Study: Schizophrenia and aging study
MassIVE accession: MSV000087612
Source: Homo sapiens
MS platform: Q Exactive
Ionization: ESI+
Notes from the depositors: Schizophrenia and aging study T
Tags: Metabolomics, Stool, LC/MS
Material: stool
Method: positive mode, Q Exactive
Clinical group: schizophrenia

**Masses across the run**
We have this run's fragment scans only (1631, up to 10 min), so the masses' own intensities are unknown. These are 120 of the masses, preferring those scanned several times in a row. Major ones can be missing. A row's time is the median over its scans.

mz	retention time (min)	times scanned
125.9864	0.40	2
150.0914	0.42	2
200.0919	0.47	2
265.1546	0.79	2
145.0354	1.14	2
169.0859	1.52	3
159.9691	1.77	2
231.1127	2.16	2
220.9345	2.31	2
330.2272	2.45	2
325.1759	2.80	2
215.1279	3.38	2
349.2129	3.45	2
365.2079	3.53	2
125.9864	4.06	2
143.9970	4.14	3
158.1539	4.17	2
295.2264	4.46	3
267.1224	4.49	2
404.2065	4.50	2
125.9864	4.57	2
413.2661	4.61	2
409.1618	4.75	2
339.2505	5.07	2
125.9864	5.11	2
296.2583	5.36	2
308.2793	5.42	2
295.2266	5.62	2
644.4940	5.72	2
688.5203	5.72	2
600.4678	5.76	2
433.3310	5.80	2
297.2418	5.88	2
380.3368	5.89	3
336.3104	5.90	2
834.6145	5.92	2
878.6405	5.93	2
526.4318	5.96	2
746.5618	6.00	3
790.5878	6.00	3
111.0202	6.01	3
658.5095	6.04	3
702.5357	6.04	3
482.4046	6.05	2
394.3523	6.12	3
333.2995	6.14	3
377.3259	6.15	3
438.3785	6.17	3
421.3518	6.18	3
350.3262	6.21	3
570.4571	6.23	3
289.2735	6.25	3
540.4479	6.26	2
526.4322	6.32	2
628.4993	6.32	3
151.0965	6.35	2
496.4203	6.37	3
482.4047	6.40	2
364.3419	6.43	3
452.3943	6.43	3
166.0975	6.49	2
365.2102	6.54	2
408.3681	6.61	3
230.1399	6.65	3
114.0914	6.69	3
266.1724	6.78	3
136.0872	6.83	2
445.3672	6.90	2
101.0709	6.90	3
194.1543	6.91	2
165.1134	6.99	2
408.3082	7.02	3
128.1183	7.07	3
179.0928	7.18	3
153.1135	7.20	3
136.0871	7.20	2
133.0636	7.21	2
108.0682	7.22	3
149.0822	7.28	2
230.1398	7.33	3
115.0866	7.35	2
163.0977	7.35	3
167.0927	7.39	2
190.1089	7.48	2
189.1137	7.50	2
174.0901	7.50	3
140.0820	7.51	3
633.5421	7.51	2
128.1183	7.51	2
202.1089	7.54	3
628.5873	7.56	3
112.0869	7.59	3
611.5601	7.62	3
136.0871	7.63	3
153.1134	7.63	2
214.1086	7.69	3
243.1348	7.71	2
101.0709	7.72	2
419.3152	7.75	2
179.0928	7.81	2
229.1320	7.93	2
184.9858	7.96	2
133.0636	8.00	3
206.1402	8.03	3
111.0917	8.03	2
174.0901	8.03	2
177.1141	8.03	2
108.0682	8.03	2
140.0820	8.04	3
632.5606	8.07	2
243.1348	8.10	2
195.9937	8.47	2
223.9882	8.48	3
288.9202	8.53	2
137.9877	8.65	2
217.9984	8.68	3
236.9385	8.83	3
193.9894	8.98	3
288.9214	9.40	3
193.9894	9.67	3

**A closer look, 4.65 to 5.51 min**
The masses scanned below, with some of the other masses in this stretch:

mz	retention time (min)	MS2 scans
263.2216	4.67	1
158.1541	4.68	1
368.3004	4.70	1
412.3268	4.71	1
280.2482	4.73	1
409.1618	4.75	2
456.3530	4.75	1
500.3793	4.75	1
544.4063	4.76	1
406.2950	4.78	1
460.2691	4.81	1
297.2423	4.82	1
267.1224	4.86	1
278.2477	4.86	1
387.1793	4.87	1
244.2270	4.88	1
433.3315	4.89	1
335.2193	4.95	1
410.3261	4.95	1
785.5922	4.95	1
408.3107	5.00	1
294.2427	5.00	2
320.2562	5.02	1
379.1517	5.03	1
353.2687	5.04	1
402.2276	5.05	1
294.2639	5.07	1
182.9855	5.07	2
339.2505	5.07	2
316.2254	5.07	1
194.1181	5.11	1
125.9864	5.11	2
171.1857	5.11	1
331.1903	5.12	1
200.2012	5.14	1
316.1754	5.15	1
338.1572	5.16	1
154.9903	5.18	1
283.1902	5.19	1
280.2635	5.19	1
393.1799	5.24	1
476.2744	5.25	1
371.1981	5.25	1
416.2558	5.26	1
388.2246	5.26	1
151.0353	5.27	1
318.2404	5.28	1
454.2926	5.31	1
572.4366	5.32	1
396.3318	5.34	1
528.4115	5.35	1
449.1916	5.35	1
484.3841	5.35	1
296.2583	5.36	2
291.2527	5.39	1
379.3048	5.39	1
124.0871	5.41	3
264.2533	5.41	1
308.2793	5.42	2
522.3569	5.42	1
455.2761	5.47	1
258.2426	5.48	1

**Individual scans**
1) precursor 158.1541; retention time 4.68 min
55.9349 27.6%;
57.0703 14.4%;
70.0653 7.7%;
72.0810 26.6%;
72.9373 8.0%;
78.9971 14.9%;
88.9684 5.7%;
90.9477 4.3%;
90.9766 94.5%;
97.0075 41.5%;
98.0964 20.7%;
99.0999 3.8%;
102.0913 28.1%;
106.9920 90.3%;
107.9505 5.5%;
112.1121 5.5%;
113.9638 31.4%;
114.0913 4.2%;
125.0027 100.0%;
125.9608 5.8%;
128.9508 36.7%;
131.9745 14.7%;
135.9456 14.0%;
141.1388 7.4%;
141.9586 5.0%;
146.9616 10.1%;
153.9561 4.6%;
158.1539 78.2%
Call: Best ion formula, uncertain: C9H20NO+. Some main peaks are unassigned, so the spectrum may be mixed.

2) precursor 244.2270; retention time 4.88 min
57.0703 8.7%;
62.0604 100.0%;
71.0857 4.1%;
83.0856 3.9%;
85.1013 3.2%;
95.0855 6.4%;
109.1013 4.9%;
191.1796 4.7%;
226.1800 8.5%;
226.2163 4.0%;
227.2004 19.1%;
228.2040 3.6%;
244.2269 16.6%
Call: Assigned ions: 227.2004 C14H27O2+, 62.0604 C2H8NO+. Level 2: N-lauroylethanolamine | C14H29NO2 | [M+H]+ | CCCCCCCCCCCC(=O)NCCO Lipid shorthand: NAE 12:0. Branching and double-bond position are not determined by this spectrum. (Organonitrogen compounds)

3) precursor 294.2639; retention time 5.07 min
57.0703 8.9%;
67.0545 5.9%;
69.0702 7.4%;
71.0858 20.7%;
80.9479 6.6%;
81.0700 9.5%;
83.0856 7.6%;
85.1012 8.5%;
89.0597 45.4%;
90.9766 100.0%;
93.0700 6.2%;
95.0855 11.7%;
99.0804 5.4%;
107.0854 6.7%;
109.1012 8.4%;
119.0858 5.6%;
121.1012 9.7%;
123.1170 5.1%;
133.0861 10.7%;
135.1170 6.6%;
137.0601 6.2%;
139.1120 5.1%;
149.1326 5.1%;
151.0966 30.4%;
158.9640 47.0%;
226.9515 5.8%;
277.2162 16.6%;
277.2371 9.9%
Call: C15H36NO4+; most likely C15H32O4 as [M+NH4]+. No structure assigned. Some main peaks are unassigned, so the spectrum may be mixed.

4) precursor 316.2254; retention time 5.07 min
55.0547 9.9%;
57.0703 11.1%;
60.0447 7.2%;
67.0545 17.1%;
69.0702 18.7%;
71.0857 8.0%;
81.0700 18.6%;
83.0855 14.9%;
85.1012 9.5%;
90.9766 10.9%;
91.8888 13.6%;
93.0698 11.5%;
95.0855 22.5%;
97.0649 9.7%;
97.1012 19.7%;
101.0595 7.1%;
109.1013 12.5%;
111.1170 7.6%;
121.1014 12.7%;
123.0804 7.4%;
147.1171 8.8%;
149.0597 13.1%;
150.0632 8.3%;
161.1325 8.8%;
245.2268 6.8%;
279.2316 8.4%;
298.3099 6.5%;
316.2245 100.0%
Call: Best ion formula, uncertain: C18H31NNaO2+. Another ion of the same compound would help confirm this. Estimated probability 0.82.

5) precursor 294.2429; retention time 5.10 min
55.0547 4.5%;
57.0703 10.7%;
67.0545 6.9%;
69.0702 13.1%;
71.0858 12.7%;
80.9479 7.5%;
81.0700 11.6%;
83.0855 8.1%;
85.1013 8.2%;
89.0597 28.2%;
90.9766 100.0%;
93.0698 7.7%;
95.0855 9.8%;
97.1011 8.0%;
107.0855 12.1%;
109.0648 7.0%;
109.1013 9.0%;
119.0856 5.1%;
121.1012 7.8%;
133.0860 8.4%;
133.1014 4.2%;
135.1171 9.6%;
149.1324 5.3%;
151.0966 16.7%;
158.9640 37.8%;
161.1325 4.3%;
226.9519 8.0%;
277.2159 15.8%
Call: The ion is C18H32NO2+. Some main peaks are unassigned, so the spectrum may be mixed.

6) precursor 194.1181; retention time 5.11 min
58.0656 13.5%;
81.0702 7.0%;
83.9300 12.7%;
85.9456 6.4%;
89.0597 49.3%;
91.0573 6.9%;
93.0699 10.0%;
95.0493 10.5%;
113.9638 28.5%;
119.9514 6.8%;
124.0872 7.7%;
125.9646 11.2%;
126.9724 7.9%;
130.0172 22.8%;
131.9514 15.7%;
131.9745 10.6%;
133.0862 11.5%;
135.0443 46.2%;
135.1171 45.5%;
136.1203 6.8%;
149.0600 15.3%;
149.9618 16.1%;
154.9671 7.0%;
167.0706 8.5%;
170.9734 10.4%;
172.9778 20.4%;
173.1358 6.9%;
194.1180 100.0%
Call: Best ion formula, uncertain: C11H16NO2+. This scan alone may not settle the call.

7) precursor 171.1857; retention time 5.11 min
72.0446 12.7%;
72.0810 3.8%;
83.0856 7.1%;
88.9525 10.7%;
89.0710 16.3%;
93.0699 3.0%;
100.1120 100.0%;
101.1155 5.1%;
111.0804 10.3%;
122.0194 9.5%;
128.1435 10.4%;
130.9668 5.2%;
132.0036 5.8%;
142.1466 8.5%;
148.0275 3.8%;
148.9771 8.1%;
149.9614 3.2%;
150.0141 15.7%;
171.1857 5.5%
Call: C10H23N2+; most likely C10H22N2 as [M+H]+. No structure assigned. Estimated probability 0.84.

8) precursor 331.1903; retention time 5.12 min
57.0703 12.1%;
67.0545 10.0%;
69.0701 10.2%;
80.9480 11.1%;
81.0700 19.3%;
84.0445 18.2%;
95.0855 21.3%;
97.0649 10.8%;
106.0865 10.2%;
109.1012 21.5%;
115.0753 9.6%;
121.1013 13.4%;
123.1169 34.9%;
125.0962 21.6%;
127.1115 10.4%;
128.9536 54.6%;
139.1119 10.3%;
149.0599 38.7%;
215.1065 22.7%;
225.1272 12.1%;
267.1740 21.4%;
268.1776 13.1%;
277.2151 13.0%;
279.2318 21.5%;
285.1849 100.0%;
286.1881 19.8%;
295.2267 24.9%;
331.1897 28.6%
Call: Assigned product ions: 285.1849 C19H25O2+, 215.1065 C14H15O2+, 149.0599 C9H9O2+, 123.1169 C9H15+. The ion is C20H27O4+. Estimated probability 1.00.
Candidates for C20H26O4 [M+H]+, with the chance of each: 0.22 Carnosol, CC(C)c1cc2c(c(O)c1O)C13CCCC(C)(C)C1CC2OC3=O; 0.78 something else

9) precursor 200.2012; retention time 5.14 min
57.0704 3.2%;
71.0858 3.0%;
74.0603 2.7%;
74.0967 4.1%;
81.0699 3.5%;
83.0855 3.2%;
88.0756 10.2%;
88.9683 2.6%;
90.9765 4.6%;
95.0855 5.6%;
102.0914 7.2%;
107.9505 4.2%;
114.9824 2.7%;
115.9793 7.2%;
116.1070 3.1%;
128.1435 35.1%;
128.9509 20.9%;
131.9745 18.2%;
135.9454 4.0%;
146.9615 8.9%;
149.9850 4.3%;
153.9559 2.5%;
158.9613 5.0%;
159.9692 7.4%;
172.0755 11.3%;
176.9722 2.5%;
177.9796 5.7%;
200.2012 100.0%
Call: Peaks explained: 128.1435 C8H18N+, 102.0914 C5H12NO+, 95.0855 C7H11+, 88.0756 C4H10NO+. Best ion formula, uncertain: C12H26NO+.

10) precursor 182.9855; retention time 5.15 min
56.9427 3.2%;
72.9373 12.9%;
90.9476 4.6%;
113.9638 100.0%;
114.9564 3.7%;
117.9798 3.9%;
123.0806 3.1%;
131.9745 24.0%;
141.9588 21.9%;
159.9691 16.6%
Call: Likely inorganic or metal-containing ion. Estimated probability 0.80.

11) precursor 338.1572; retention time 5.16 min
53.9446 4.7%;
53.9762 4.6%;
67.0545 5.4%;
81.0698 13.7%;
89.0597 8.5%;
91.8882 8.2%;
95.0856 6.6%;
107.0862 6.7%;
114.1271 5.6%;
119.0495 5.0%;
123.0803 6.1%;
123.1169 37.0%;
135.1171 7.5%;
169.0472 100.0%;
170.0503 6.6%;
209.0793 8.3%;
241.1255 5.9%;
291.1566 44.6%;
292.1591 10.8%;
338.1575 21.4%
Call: Best ion formula, uncertain: C15H25NNaO6+. Another ion of the same compound would help confirm this. Estimated probability 0.76.

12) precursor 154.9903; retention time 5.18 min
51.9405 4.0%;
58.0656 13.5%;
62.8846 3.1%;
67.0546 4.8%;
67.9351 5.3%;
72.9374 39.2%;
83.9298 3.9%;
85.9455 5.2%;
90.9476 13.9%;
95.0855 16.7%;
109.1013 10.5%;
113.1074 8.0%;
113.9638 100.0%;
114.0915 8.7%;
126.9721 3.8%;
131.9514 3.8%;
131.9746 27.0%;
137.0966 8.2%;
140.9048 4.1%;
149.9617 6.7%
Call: Likely iron adduct ion: FeC4H7N2O+. Estimated probability 0.96.

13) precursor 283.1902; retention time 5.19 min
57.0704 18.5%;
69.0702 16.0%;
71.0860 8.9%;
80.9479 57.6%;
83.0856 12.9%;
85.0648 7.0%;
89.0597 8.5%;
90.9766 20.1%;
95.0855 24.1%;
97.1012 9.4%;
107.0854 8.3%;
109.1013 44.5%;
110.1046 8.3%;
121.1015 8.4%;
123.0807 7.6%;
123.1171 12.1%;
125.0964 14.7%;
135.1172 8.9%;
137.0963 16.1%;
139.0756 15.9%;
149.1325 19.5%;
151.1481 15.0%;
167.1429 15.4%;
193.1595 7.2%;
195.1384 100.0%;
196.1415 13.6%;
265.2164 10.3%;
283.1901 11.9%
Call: Peaks explained: 195.1384 C12H19O2+, 109.1013 C8H13+, 95.0855 C7H11+. C16H27O4+; most likely C16H26O4 as [M+H]+. No structure assigned. Estimated probability 0.83.

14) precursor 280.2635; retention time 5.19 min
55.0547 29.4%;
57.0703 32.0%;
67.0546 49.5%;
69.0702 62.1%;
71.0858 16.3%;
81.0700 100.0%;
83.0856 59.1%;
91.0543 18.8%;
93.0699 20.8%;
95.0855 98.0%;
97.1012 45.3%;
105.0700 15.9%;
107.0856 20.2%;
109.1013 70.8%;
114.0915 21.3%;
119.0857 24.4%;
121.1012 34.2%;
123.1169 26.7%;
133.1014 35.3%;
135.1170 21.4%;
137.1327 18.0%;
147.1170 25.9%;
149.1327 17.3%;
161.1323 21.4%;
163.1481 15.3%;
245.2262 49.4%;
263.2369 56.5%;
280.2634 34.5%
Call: The ion is C18H34NO+. Estimated probability 1.00. Likely class: Fatty Acyls.

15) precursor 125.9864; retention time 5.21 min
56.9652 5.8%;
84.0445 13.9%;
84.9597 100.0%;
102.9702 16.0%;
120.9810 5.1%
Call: Likely calcium adduct ion: CaC3H4NO2+. Estimated probability 0.65.

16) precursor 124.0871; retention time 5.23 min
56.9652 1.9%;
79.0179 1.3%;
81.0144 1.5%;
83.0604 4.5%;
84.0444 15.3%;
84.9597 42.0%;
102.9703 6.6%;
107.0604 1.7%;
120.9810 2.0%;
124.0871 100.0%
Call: Best ion formula, uncertain: C6H10N3+. This spectrum alone may not be enough to confirm it.

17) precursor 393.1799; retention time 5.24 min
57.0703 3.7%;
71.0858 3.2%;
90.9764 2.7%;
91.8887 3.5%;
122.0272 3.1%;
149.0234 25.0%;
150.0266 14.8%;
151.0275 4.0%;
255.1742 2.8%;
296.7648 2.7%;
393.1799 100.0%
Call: Best ion formula, uncertain: C19H31NaO5P+. Another ion of the same compound would help confirm this.

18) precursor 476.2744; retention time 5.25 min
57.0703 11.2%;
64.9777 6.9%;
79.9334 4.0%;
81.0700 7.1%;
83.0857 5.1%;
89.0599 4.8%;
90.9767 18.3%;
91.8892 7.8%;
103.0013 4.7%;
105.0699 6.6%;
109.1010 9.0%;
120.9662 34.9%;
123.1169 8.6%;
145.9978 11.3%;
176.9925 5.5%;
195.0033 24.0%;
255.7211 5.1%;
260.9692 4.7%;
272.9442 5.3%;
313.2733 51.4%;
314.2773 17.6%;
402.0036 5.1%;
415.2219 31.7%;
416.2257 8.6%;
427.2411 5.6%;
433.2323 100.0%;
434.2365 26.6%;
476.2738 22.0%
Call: Likely the lipid LPE 16:0 (C21H44NO7P, [M+Na]+). Estimated probability 0.88.

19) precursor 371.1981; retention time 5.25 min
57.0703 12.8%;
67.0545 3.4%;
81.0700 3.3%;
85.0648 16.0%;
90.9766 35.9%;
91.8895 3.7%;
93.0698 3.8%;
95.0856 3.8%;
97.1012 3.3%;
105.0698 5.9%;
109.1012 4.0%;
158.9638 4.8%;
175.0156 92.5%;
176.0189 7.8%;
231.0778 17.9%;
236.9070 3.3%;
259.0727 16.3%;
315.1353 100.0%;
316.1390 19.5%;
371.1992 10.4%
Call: Best ion formula, uncertain: C19H32O5P+. Another ion of the same compound would help confirm this. Estimated probability 0.78.

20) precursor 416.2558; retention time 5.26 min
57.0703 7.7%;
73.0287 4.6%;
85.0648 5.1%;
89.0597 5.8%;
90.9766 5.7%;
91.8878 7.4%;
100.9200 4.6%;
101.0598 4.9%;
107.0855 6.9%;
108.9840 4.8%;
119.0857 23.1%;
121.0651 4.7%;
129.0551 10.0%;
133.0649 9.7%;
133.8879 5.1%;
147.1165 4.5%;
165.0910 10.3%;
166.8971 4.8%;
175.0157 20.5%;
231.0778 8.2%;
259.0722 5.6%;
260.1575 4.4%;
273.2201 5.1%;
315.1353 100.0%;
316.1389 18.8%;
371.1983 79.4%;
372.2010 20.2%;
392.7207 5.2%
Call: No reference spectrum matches. Ranked ion formulas (unconfirmed): C21H39NO5P+ 0.18. Precursor loses C2H7N to 371.1983. Small ions: 129.0551 C6H9O3+, 119.0857 C9H11+, 107.0855 C8H11+, 89.0597 C4H9O2+, 57.0703 C4H9+.

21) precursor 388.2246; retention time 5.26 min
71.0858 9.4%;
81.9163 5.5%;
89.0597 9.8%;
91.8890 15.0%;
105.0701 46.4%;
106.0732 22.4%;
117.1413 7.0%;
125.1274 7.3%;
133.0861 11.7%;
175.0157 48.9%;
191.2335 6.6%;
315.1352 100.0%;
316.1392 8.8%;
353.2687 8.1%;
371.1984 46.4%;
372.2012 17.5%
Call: C19H35NO5P+; most likely C19H31O5P as [M+NH4]+. No structure assigned. Estimated probability 0.78.

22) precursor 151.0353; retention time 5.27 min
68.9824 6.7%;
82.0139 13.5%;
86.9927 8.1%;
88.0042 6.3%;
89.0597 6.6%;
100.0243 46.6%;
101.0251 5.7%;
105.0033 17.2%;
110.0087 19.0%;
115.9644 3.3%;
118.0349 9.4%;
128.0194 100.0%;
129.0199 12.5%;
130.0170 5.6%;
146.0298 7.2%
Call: Likely magnesium adduct ion: MgC5H7N2O2+. Estimated probability 0.79.

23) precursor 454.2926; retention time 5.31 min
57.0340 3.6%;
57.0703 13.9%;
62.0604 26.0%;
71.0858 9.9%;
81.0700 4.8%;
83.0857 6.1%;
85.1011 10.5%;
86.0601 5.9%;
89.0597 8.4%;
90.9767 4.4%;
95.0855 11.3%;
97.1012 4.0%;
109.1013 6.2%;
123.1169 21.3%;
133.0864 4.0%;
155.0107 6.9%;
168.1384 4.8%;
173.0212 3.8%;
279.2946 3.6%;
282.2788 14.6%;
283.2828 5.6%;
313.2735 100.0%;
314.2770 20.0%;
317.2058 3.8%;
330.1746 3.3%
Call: Appears at about the same time as scan 18, and the two masses fit one molecule, C21H44NO7P, as [M+Na]+ there and [M+H]+ here. Level 3: LPE 16:0 | C21H44NO7P | [M+H]+.

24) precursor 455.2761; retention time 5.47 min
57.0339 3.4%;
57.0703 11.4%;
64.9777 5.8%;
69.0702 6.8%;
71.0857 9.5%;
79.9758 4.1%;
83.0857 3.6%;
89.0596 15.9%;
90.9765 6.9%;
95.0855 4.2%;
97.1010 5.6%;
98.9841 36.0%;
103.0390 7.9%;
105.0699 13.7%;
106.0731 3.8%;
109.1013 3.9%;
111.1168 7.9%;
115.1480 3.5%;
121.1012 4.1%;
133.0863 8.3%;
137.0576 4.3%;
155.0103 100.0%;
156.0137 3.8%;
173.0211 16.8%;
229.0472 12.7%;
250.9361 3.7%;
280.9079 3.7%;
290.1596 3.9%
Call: Peaks explained: 155.0103 C3H8O5P+, 98.9841 H4O4P+. C21H44O8P+; most likely C21H43O8P as [M+H]+. No structure assigned. Estimated probability 0.93. Likely class: Glycerophospholipids.

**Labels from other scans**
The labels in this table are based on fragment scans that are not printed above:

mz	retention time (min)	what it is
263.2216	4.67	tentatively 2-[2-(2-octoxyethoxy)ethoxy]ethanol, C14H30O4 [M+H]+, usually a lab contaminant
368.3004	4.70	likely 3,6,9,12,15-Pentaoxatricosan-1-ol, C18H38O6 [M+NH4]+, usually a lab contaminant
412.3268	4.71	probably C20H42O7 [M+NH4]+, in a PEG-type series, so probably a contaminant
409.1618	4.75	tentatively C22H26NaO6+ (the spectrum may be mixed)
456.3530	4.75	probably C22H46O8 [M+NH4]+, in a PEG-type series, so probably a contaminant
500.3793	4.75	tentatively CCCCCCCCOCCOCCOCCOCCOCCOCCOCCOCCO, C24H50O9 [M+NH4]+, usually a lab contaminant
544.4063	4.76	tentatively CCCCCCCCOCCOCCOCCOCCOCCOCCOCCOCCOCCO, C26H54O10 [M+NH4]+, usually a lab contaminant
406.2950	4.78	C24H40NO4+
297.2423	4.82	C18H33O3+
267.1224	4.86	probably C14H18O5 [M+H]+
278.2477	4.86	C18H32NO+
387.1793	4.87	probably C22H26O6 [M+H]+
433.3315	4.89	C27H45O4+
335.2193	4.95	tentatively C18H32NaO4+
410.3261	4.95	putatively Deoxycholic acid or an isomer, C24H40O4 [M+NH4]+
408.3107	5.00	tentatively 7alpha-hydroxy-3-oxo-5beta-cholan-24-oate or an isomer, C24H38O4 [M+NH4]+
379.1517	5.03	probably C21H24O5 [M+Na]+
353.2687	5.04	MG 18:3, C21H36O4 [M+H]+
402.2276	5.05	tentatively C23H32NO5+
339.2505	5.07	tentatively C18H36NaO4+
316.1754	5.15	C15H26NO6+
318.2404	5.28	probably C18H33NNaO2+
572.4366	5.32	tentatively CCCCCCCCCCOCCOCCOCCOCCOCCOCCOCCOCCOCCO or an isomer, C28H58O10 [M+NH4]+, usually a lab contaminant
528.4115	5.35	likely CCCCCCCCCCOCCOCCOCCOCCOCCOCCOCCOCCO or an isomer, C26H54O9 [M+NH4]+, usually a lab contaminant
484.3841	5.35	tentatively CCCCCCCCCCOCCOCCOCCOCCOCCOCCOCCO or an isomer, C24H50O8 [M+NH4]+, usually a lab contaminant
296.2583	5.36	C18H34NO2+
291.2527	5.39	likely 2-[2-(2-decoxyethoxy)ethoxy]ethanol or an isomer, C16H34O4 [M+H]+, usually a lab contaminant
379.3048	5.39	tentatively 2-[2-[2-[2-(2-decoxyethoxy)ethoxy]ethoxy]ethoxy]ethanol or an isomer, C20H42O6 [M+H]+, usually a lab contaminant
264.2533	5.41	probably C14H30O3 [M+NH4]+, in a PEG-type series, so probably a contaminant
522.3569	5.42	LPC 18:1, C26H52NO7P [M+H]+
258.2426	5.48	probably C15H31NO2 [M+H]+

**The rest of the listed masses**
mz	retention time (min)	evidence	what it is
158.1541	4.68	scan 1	tentatively C9H20NO+ (the spectrum may be mixed)
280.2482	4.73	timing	probably [M+NH4]+ of the molecule that gives 263.2216 (tentatively 2-[2-(2-octoxyethoxy)ethoxy]ethanol), usually a lab contaminant
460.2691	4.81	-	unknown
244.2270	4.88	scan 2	putatively N-lauroylethanolamine or an isomer, C14H29NO2 [M+H]+
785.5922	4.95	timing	probably [2M+H]+ of the molecule that gives 410.3261 (putatively Deoxycholic acid or an isomer)
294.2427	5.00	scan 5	probably C18H32NO2+ (the spectrum may be mixed)
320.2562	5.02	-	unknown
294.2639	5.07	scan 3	probably C15H32O4 [M+NH4]+ (the spectrum may be mixed)
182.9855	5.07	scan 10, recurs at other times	probably an inorganic or metal-containing ion (perhaps background, or a peak's tail)
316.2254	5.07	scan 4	tentatively C18H31NNaO2+
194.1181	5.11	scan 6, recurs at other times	tentatively C11H16NO2+ (perhaps background, or a peak's tail)
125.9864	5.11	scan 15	probably a calcium adduct ion
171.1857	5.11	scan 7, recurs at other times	probably C10H22N2 [M+H]+ (perhaps background, or a peak's tail)
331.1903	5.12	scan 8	C20H27O4+
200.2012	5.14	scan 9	tentatively C12H26NO+
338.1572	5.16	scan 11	tentatively C15H25NNaO6+
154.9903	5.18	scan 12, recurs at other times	probably an iron adduct ion (perhaps background, or a peak's tail)
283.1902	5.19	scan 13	probably C16H26O4 [M+H]+
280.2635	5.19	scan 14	C18H34NO+
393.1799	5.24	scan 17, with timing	probably [M+Na]+ of the molecule that gives 388.2246 (C19H31O5P)
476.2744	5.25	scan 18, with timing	probably [M+Na]+ of the molecule that gives 454.2926 (LPE 16:0)
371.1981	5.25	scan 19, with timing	probably [M+H]+ of the molecule that gives 388.2246 (C19H31O5P)
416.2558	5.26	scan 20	unknown
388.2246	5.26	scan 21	probably C19H31O5P [M+NH4]+
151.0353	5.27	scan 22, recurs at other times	probably a magnesium adduct ion (perhaps background, or a peak's tail)
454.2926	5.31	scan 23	LPE 16:0, C21H44NO7P [M+H]+
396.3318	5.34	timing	probably [M+NH4]+ of the molecule that gives 379.3048 (C20H42O6), usually a lab contaminant
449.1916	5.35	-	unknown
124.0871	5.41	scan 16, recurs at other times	tentatively C6H10N3+ (perhaps background, or a peak's tail)
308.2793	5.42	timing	probably [M+NH4]+ of the molecule that gives 291.2527 (likely 2-[2-(2-decoxyethoxy)ethoxy]ethanol or an isomer), usually a lab contaminant
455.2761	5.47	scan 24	probably C21H43O8P [M+H]+

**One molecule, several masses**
- At 4.67 min, 2 masses probably come from one molecule, tentatively 2-[2-(2-octoxyethoxy)ethoxy]ethanol (C14H30O4), usually a lab contaminant: 263.2216 [M+H]+ and 280.2482 [M+NH4]+.
- At 4.95 min, 2 masses probably come from one molecule, putatively Deoxycholic acid or an isomer (C24H40O4): 410.3261 [M+NH4]+ and 785.5922 [2M+H]+.
- At 5.26 min, 3 masses probably come from one molecule, C19H31O5P: 388.2246 [M+NH4]+, 371.1981 [M+H]+ and 393.1799 [M+Na]+.
- At 5.31 min, 2 masses probably come from one molecule, LPE 16:0 (C21H44NO7P): 454.2926 [M+H]+ and 476.2744 [M+Na]+.
- At 5.39 min, 2 masses probably come from one molecule, likely 2-[2-(2-decoxyethoxy)ethoxy]ethanol or an isomer (C16H34O4), usually a lab contaminant: 291.2527 [M+H]+ and 308.2793 [M+NH4]+.
- At 5.39 min, 2 masses probably come from one molecule, tentatively 2-[2-[2-[2-(2-decoxyethoxy)ethoxy]ethoxy]ethoxy]ethanol or an isomer (C20H42O6), usually a lab contaminant: 379.3048 [M+H]+ and 396.3318 [M+NH4]+.